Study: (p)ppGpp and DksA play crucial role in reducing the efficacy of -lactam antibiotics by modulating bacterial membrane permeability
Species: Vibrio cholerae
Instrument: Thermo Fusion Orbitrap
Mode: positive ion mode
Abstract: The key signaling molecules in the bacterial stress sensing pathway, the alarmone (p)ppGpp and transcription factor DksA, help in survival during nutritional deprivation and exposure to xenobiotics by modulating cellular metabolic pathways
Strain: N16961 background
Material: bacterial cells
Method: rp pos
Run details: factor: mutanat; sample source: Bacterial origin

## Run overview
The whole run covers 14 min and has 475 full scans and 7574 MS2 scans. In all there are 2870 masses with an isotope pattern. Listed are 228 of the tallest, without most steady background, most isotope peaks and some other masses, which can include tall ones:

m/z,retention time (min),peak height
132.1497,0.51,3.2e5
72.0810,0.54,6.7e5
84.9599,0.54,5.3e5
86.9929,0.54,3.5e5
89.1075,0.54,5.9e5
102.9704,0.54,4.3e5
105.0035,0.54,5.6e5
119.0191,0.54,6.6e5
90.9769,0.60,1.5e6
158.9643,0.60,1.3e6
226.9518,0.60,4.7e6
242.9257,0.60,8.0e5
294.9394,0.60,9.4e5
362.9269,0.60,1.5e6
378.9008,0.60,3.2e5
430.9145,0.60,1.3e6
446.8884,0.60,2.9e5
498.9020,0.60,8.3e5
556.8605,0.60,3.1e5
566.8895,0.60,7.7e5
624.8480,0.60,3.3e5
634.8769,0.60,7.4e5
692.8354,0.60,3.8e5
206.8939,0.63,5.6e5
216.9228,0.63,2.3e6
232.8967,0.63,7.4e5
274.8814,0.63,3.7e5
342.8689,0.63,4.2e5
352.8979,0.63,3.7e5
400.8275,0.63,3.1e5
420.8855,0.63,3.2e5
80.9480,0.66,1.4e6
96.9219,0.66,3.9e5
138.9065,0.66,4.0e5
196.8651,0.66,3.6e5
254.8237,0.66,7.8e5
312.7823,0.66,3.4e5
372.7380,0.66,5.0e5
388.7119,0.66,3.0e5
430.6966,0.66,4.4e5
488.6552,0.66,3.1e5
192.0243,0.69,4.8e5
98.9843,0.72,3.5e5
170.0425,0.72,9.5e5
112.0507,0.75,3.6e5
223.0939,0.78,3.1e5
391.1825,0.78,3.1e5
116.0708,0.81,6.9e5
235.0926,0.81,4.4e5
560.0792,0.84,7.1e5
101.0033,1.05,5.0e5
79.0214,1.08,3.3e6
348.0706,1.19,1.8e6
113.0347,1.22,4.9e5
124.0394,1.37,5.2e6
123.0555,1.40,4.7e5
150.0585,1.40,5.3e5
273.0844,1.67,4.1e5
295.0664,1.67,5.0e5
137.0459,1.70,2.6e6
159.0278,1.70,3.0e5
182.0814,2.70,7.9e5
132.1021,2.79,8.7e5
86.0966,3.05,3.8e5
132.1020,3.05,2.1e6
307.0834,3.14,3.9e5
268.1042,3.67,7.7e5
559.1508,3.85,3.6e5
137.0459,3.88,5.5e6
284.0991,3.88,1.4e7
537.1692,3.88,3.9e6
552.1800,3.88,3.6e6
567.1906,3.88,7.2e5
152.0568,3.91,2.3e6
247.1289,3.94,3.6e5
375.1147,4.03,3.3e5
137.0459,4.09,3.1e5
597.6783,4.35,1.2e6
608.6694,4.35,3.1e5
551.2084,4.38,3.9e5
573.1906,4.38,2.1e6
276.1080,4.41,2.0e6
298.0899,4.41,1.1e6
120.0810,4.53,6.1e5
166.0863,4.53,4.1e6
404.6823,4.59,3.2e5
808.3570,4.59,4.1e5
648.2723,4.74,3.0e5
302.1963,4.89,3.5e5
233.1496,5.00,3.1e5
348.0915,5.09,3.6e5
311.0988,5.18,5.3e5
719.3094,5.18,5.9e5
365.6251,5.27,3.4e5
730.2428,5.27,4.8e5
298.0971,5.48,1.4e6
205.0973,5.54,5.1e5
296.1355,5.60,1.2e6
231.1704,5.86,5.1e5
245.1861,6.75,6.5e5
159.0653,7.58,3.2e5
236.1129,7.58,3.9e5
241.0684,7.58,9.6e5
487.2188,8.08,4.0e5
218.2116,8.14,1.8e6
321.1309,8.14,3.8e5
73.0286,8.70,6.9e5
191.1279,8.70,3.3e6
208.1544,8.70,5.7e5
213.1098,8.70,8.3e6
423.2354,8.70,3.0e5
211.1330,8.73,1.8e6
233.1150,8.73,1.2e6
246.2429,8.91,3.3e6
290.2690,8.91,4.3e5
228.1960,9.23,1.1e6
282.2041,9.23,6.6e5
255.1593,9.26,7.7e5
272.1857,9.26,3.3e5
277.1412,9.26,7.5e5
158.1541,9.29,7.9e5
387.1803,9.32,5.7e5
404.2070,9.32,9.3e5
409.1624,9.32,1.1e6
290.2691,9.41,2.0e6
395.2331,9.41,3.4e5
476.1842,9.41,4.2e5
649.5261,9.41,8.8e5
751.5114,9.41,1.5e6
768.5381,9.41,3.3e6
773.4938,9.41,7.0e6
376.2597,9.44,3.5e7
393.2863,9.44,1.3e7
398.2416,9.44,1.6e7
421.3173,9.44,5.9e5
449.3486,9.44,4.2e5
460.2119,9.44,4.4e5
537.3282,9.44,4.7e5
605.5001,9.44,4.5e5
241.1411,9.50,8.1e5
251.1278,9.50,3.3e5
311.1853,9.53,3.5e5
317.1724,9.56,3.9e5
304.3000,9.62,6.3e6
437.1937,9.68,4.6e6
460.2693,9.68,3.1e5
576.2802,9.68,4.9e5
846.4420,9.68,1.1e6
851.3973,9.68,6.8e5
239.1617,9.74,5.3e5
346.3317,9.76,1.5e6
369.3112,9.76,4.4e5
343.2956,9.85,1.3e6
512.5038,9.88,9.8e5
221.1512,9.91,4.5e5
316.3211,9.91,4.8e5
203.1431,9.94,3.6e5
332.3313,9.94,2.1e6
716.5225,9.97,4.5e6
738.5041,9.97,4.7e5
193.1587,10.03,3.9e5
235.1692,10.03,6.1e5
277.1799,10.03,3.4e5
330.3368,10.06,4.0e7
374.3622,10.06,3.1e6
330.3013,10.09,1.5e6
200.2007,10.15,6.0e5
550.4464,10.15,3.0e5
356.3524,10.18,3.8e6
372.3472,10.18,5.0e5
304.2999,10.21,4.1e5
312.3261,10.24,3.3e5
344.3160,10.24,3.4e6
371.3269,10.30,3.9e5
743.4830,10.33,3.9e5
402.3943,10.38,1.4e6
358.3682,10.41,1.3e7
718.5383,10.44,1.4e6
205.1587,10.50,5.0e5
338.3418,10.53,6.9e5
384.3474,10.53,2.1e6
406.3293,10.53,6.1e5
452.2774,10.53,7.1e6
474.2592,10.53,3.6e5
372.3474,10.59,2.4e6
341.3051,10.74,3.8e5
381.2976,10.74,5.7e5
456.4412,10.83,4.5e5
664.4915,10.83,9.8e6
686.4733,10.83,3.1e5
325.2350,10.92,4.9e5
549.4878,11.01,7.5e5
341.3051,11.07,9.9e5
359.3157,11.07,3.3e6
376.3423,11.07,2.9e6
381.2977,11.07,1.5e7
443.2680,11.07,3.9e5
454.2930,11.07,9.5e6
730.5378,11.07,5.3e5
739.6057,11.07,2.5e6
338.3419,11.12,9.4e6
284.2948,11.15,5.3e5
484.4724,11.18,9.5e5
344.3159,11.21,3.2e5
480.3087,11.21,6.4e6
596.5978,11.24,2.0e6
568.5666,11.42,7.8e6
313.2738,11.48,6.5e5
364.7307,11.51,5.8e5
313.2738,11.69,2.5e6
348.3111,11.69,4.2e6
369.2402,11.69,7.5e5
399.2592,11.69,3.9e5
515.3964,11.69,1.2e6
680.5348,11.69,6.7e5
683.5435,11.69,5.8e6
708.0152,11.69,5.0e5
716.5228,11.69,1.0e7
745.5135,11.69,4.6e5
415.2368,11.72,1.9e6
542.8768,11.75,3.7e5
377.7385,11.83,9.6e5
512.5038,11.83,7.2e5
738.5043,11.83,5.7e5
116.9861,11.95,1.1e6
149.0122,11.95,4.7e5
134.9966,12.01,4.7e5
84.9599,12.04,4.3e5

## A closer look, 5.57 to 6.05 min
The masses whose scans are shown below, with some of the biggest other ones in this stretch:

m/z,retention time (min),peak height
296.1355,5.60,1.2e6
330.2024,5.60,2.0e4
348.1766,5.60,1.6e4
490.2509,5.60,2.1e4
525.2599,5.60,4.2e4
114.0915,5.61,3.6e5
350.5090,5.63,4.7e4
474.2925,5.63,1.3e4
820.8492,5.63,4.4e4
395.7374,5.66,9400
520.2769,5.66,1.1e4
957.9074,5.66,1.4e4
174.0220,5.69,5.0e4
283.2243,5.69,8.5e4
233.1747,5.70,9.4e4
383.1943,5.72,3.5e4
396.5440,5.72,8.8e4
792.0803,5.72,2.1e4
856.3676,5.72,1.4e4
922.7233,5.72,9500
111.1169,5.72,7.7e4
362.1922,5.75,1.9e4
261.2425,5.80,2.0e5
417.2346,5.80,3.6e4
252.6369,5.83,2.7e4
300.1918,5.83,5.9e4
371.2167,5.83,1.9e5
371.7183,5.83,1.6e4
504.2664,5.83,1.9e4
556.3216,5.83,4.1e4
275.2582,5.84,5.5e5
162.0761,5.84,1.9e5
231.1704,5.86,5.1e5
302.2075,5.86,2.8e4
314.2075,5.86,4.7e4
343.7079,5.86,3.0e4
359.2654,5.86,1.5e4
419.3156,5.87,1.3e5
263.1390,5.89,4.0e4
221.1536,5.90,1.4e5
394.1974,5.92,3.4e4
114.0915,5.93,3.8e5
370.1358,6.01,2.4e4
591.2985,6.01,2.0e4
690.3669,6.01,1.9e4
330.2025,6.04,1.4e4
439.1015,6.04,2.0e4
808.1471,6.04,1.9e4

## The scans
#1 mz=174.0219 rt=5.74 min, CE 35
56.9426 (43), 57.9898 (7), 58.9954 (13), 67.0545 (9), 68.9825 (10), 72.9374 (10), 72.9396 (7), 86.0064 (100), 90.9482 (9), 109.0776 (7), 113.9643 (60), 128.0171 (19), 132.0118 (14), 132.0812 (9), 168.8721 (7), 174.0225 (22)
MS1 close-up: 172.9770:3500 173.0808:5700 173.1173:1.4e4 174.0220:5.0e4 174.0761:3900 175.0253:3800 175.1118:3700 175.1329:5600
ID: The ion is C6H8NO3S+.
Assigned peaks: 58.9954 C2H3S+ loss of C4H5NO3; 67.0545 C5H7+ loss of CHNO3S; 86.0064 C3H4NS+ loss of C3H4O3; 113.9643 C3NO2S+ loss of C3H8O; 128.0171 C5H6NOS+ loss of CH2O2; 132.0118 C4H6NO2S+ loss of C2H2O; 174.0225 precursor
Possible structures for C6H7NO3S [M+H]+ (probability): CC(=O)C1=NC(C(=O)O)CS1 (in silico) (0.16); 7-oxo-4-thia-1-azabicyclo[3.2.0]heptane-2-carboxylic acid, O=C(O)C1CSC2CC(=O)N21 (0.10); 7-oxo-3-thia-1-azabicyclo[3.2.0]heptane-2-carboxylic acid, O=C(O)C1SCC2CC(=O)N21 (0.04); something else (0.70)

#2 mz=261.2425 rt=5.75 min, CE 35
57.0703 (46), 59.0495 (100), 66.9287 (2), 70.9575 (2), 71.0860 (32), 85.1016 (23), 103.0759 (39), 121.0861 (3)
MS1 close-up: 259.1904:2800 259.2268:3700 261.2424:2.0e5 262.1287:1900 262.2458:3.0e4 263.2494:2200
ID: Likely formula C15H32O3 ([M+H]+, ion C15H33O3+). Likely class: Organooxygen compounds.
Assigned peaks: 57.0703 C4H9+; 59.0495 C3H7O+; 71.0860 C5H11+ loss of C10H22O3; 85.1016 C6H13+ loss of C9H20O3; 103.0759 C5H11O2+ loss of C10H22O
Possible structures for C15H32O3 [M+H]+ (probability): 1-[2-(2-methoxyethoxy)ethoxy]decane, CCCCCCCCCCOCCOCCOC (0.45); something else (0.55)

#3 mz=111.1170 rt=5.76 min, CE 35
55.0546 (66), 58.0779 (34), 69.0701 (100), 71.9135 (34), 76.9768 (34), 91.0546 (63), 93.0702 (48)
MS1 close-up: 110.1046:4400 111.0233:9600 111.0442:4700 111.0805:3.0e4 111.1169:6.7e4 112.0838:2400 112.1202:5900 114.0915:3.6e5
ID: The ion is C8H15+.
Assigned peaks: 55.0546 C4H7+ loss of C4H8; 69.0701 C5H9+ loss of C3H6

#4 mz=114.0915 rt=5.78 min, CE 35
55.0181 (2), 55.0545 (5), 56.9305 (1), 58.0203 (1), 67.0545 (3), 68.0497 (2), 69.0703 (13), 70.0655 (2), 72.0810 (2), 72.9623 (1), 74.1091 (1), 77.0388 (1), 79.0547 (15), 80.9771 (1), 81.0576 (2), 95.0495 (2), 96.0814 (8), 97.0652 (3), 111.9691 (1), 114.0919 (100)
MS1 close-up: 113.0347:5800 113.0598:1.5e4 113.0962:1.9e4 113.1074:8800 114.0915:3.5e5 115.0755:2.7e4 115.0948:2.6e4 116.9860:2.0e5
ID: The ion is C6H12NO+.
Assigned peaks: 55.0181 C3H3O+ loss of C3H9N; 55.0545 C4H7+ loss of C2H5NO; 67.0545 C5H7+ loss of CH5NO; 68.0497 C4H6N+ loss of C2H6O; 69.0703 C5H9+ loss of CH3NO; 70.0655 C4H8N+ loss of C2H4O; 72.0810 C4H10N+ loss of C2H2O; 79.0547 C6H7+ loss of H2O + NH3; 96.0814 C6H10N+ loss of H2O; 97.0652 C6H9O+ loss of NH3; 114.0919 precursor

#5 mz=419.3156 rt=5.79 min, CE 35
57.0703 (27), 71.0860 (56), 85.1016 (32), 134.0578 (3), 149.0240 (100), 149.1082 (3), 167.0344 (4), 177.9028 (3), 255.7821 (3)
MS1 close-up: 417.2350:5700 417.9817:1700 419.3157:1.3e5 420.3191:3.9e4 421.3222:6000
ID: Formula only (level 4): C26H42O4, [M+H]+.
Assigned peaks: 57.0703 C4H9+; 71.0860 C5H11+; 85.1016 C6H13+; 149.0240 C8H5O3+; 167.0344 C8H7O4+

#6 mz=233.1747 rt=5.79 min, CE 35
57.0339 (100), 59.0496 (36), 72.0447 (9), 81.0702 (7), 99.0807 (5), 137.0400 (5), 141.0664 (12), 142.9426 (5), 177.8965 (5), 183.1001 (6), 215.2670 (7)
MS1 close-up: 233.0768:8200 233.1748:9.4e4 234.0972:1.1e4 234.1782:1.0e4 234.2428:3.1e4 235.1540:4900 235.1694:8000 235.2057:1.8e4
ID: The ion is C12H25O4+.
Assigned peaks: 57.0339 C3H5O+ loss of C9H20O3; 59.0496 C3H7O+ loss of C9H18O3; 81.0702 C6H9+; 99.0807 C6H11O+ loss of C6H14O3
Possible structures (probability): C=CCOCC(C)OCC(C)OCC(C)O as [M+H]+ (0.05); Tetrapropylene glycol, CC(O)COC(C)COC(C)COC(C)CO as [M+H-H2O]+ (0.05); something else (0.90)

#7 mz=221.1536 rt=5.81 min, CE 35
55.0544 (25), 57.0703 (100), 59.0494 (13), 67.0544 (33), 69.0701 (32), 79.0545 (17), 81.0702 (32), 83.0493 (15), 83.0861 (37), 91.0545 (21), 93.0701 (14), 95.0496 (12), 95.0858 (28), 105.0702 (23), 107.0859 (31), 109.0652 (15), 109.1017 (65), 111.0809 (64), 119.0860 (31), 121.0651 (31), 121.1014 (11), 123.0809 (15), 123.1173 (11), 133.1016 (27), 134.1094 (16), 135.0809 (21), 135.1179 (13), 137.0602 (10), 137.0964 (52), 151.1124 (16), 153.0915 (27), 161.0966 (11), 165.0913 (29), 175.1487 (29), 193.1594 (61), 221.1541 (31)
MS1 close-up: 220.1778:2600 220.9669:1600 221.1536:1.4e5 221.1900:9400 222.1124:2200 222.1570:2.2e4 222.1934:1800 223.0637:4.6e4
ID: The ion is C14H21O2+.
Assigned peaks: 55.0544 C4H7+ loss of C10H14O2; 57.0703 C4H9+ loss of C10H12O2; 59.0494 C3H7O+ loss of C11H14O; 67.0544 C5H7+ loss of C9H14O2; 69.0701 C5H9+ loss of C9H12O2; 79.0545 C6H7+ loss of C8H14O2; 81.0702 C6H9+ loss of C8H12O2; 83.0493 C5H7O+ loss of C9H14O; 83.0861 C6H11+ loss of C8H10O2; 91.0545 C7H7+ loss of C7H14O2; 93.0701 C7H9+ loss of C7H12O2; 95.0496 C6H7O+ loss of C8H14O; 95.0858 C7H11+ loss of C7H10O2; 105.0702 C8H9+ loss of C6H12O2; 107.0859 C8H11+ loss of C6H10O2; 109.0652 C7H9O+ loss of C7H12O; 109.1017 C8H13+ loss of C6H8O2; 111.0809 C7H11O+ loss of C7H10O; 119.0860 C9H11+ loss of C5H10O2; 121.0651 C8H9O+ loss of C6H12O; 121.1014 C9H13+ loss of C5H8O2; 123.0809 C8H11O+ loss of C6H10O; 123.1173 C9H15+ loss of C5H6O2; 133.1016 C10H13+ loss of C4H8O2; 134.1094 C10H14+•; 135.0809 C9H11O+ loss of C5H10O; 135.1179 C10H15+ loss of C4H6O2; 137.0602 C8H9O2+ loss of C6H12; 137.0964 C9H13O+ loss of C5H8O; 151.1124 C10H15O+ loss of C4H6O; 153.0915 C9H13O2+ loss of C5H8; 161.0966 C11H13O+ loss of C3H8O; 165.0913 C10H13O2+ loss of C4H8; 175.1487 C13H19+ loss of CH2O2; 193.1594 C13H21O+ loss of CO; 221.1541 precursor

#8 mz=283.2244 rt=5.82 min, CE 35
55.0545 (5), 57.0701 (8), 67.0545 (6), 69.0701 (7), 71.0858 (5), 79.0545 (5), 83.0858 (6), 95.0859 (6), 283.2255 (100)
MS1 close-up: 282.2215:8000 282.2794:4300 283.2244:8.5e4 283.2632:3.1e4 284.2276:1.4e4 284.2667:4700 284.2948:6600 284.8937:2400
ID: Likely formula C15H32O3 ([M+Na]+, ion C15H32NaO3+). Likely class: Organooxygen compounds. This ion alone may not settle the call.
Assigned peaks: 55.0545 C4H7+; 57.0701 C4H9+; 67.0545 C5H7+; 69.0701 C5H9+; 71.0858 C5H11+; 79.0545 C6H7+; 83.0858 C6H11+; 95.0859 C7H11+; 283.2255 precursor

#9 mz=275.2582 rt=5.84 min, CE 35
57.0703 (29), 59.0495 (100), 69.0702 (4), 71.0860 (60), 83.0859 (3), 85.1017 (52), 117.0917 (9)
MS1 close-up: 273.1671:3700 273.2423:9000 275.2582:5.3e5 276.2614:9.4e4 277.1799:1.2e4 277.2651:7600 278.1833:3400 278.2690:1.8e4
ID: Likely formula C16H34O3 ([M+H]+, ion C16H35O3+).
Assigned peaks: 57.0703 C4H9+; 59.0495 C3H7O+; 71.0860 C5H11+; 85.1017 C6H13+ loss of C10H22O3; 117.0917 C6H13O2+ loss of C10H22O
Possible structures for C16H34O3 [M+H]+ (probability): 1-(1-decoxypropan-2-yloxy)propan-2-ol, CCCCCCCCCCOCC(C)OCC(C)O (0.11); CC(C)CCCC(C)CCOCC(C)OCC(C)O (in silico) (0.08); something else (0.81)

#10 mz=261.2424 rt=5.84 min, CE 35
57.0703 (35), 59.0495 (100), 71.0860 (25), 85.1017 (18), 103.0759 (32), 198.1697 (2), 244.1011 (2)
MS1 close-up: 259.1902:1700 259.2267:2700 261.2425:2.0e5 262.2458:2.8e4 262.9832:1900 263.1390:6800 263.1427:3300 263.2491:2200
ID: Likely formula C15H32O3 ([M+H]+, ion C15H33O3+). Likely class: Organooxygen compounds.
Assigned peaks: 57.0703 C4H9+; 59.0495 C3H7O+; 71.0860 C5H11+ loss of C10H22O3; 85.1017 C6H13+ loss of C9H20O3; 103.0759 C5H11O2+ loss of C10H22O
Possible structures for C15H32O3 [M+H]+ (probability): 1-[2-(2-methoxyethoxy)ethoxy]decane, CCCCCCCCCCOCCOCCOC (0.45); something else (0.55)

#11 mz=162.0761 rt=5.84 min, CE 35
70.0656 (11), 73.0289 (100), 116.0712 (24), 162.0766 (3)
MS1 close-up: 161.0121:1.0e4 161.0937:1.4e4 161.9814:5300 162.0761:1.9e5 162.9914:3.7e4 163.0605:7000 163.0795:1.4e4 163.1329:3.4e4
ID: The ion is C6H12NO4+.
Assigned peaks: 70.0656 C4H8N+ loss of C2H4O4; 73.0289 C3H5O2+ loss of C3H7NO2; 116.0712 C5H10NO2+ loss of CH2O2; 162.0766 precursor

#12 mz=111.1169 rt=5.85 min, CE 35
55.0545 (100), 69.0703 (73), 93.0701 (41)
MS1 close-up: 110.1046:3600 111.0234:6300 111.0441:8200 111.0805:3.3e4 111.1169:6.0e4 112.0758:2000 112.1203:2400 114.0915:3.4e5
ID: The ion is C8H15+.
Assigned peaks: 55.0545 C4H7+ loss of C4H8; 69.0703 C5H9+ loss of C3H6

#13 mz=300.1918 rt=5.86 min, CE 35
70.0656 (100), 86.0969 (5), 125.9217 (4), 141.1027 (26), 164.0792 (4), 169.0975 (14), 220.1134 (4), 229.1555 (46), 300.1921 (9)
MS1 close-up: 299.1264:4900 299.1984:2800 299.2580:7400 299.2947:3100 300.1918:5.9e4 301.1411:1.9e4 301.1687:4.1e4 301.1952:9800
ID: Likely formula C14H25N3O4 ([M+H]+, ion C14H26N3O4+).
Assigned peaks: 70.0656 C4H8N+; 86.0969 C5H12N+; 141.1027 C7H13N2O+ loss of C7H13NO3; 169.0975 C8H13N2O2+ loss of C6H13NO2; 229.1555 C11H21N2O3+ loss of C3H5NO; 300.1921 precursor
Possible structures for C14H25N3O4 [M+H]+ (probability): Ala-Pro-Ile, CCC(C)C(NC(=O)C1CCCN1C(=O)C(C)N)C(=O)O (0.48); Ala-Pro-Leu, CC(C)CC(NC(=O)C1CCCN1C(=O)C(C)N)C(=O)O (0.12); something else (0.40)

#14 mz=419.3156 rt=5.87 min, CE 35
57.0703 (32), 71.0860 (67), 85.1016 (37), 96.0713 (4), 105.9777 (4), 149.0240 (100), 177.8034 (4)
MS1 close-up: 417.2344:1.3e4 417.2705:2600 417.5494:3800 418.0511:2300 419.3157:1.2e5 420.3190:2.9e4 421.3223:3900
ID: C26H43O4+ fits the precursor's mass; [M+H]+ of C26H42O4. Structure not assigned.
Assigned peaks: 57.0703 C4H9+; 71.0860 C5H11+; 85.1016 C6H13+; 149.0240 C8H5O3+

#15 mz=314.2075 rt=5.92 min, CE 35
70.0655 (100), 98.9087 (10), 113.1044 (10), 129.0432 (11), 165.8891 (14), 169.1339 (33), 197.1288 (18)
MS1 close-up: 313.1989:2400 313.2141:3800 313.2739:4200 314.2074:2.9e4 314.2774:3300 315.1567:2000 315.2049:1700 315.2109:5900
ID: Likely formula C15H27N3O4 ([M+H]+, ion C15H28N3O4+).
Assigned peaks: 70.0655 C4H8N+; 169.1339 C9H17N2O+ loss of C6H11NO3; 197.1288 C10H17N2O2+ loss of C5H11NO2
Possible structures for C15H27N3O4 [M+H]+ (probability): Pro-Val-Val, CC(C)C(NC(=O)C(NC(=O)C1CCCN1)C(C)C)C(=O)O (0.48); something else (0.52)

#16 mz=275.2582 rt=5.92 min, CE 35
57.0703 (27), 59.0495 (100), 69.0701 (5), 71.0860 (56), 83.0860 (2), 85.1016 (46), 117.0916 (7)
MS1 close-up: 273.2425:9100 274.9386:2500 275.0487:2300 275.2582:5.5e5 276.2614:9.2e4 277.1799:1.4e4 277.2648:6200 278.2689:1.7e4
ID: Likely formula C16H34O3 ([M+H]+, ion C16H35O3+).
Assigned peaks: 57.0703 C4H9+; 59.0495 C3H7O+; 69.0701 C5H9+; 71.0860 C5H11+; 85.1016 C6H13+ loss of C10H22O3; 117.0916 C6H13O2+ loss of C10H22O
Possible structures for C16H34O3 [M+H]+ (probability): 1-(1-decoxypropan-2-yloxy)propan-2-ol, CCCCCCCCCCOCC(C)OCC(C)O (0.11); CC(C)CCCC(C)CCOCC(C)OCC(C)O (in silico) (0.08); something else (0.81)

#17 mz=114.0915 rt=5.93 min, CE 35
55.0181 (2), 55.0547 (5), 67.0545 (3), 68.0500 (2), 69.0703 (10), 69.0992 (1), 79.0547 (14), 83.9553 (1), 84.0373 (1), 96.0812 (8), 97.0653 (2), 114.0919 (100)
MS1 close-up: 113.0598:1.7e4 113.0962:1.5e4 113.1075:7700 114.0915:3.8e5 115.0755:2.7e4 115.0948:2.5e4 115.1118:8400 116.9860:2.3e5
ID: The ion is C6H12NO+.
Assigned peaks: 55.0181 C3H3O+ loss of C3H9N; 55.0547 C4H7+ loss of C2H5NO; 67.0545 C5H7+ loss of CH5NO; 68.0500 C4H6N+ loss of C2H6O; 69.0703 C5H9+ loss of CH3NO; 79.0547 C6H7+ loss of H2O + NH3; 96.0812 C6H10N+ loss of H2O; 97.0653 C6H9O+ loss of NH3; 114.0919 precursor

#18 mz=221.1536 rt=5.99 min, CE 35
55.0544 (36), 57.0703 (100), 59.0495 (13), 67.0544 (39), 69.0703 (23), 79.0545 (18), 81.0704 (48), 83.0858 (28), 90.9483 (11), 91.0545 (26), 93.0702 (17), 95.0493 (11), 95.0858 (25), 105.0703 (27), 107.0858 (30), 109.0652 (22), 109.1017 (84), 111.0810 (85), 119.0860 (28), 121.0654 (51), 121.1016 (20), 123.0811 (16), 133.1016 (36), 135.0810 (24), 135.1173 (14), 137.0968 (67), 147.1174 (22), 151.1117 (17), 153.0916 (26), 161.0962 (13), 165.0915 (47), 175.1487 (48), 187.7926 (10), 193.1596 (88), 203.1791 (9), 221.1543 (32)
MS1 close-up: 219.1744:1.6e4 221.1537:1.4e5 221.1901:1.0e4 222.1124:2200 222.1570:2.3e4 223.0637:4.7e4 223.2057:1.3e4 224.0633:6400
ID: The ion is C14H21O2+.
Assigned peaks: 55.0544 C4H7+ loss of C10H14O2; 57.0703 C4H9+ loss of C10H12O2; 59.0495 C3H7O+ loss of C11H14O; 67.0544 C5H7+ loss of C9H14O2; 69.0703 C5H9+ loss of C9H12O2; 79.0545 C6H7+ loss of C8H14O2; 81.0704 C6H9+ loss of C8H12O2; 83.0858 C6H11+ loss of C8H10O2; 91.0545 C7H7+ loss of C7H14O2; 93.0702 C7H9+ loss of C7H12O2; 95.0493 C6H7O+ loss of C8H14O; 95.0858 C7H11+ loss of C7H10O2; 105.0703 C8H9+ loss of C6H12O2; 107.0858 C8H11+ loss of C6H10O2; 109.0652 C7H9O+ loss of C7H12O; 109.1017 C8H13+ loss of C6H8O2; 111.0810 C7H11O+ loss of C7H10O; 119.0860 C9H11+ loss of C5H10O2; 121.0654 C8H9O+ loss of C6H12O; 121.1016 C9H13+ loss of C5H8O2; 123.0811 C8H11O+ loss of C6H10O; 133.1016 C10H13+ loss of C4H8O2; 135.0810 C9H11O+ loss of C5H10O; 135.1173 C10H15+ loss of C4H6O2; 137.0968 C9H13O+ loss of C5H8O; 147.1174 C11H15+ loss of C3H6O2; 151.1117 C10H15O+ loss of C4H6O; 153.0916 C9H13O2+ loss of C5H8; 161.0962 C11H13O+ loss of C3H8O; 165.0915 C10H13O2+ loss of C4H8; 175.1487 C13H19+ loss of CH2O2; 193.1596 C13H21O+ loss of CO; 221.1543 precursor

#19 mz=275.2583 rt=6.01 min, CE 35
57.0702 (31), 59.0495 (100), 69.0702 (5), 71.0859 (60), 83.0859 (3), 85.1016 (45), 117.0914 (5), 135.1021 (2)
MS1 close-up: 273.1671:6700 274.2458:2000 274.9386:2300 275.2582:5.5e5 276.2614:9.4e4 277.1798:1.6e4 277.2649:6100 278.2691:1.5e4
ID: Likely formula C16H34O3 ([M+H]+, ion C16H35O3+).
Assigned peaks: 57.0702 C4H9+; 59.0495 C3H7O+; 69.0702 C5H9+; 71.0859 C5H11+; 85.1016 C6H13+ loss of C10H22O3; 117.0914 C6H13O2+ loss of C10H22O
Possible structures for C16H34O3 [M+H]+ (probability): 1-(1-decoxypropan-2-yloxy)propan-2-ol, CCCCCCCCCCOCC(C)OCC(C)O (0.11); CC(C)CCCC(C)CCOCC(C)OCC(C)O (in silico) (0.08); something else (0.81)

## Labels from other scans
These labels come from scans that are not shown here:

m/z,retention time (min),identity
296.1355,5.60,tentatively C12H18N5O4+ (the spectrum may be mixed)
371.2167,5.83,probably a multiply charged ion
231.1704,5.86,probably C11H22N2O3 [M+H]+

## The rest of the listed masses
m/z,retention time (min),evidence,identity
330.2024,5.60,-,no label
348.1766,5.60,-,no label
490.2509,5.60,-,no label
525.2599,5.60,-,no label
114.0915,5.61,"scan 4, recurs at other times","C6H12NO+ (perhaps background, or a peak's tail)"
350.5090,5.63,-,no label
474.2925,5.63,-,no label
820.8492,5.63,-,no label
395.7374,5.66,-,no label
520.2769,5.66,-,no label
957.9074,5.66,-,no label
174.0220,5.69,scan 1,C6H8NO3S+
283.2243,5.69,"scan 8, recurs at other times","probably C15H32O3 [M+Na]+ (perhaps background, or a peak's tail)"
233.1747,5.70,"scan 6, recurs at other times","C12H25O4+ (perhaps background, or a peak's tail)"
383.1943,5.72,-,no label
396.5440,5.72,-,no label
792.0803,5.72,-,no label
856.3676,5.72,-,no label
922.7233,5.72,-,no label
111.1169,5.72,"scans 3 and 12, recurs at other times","C8H15+ (perhaps background, or a peak's tail)"
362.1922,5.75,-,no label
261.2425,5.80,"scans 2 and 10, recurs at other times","probably C15H32O3 [M+H]+ (perhaps background, or a peak's tail)"
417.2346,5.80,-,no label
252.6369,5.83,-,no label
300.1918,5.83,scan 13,probably C14H25N3O4 [M+H]+
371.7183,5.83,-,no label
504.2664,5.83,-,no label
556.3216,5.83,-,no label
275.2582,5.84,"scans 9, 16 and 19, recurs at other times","probably C16H34O3 [M+H]+ (perhaps background, or a peak's tail)"
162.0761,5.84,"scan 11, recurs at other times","C6H12NO4+ (perhaps background, or a peak's tail)"
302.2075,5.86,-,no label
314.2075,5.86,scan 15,probably C15H27N3O4 [M+H]+
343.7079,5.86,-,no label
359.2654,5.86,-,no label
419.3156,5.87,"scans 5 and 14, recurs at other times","probably C26H42O4 [M+H]+ (perhaps background, or a peak's tail)"
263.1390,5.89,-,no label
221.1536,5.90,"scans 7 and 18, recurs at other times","C14H21O2+ (perhaps background, or a peak's tail)"
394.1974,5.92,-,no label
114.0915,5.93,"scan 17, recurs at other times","C6H12NO+ (perhaps background, or a peak's tail)"
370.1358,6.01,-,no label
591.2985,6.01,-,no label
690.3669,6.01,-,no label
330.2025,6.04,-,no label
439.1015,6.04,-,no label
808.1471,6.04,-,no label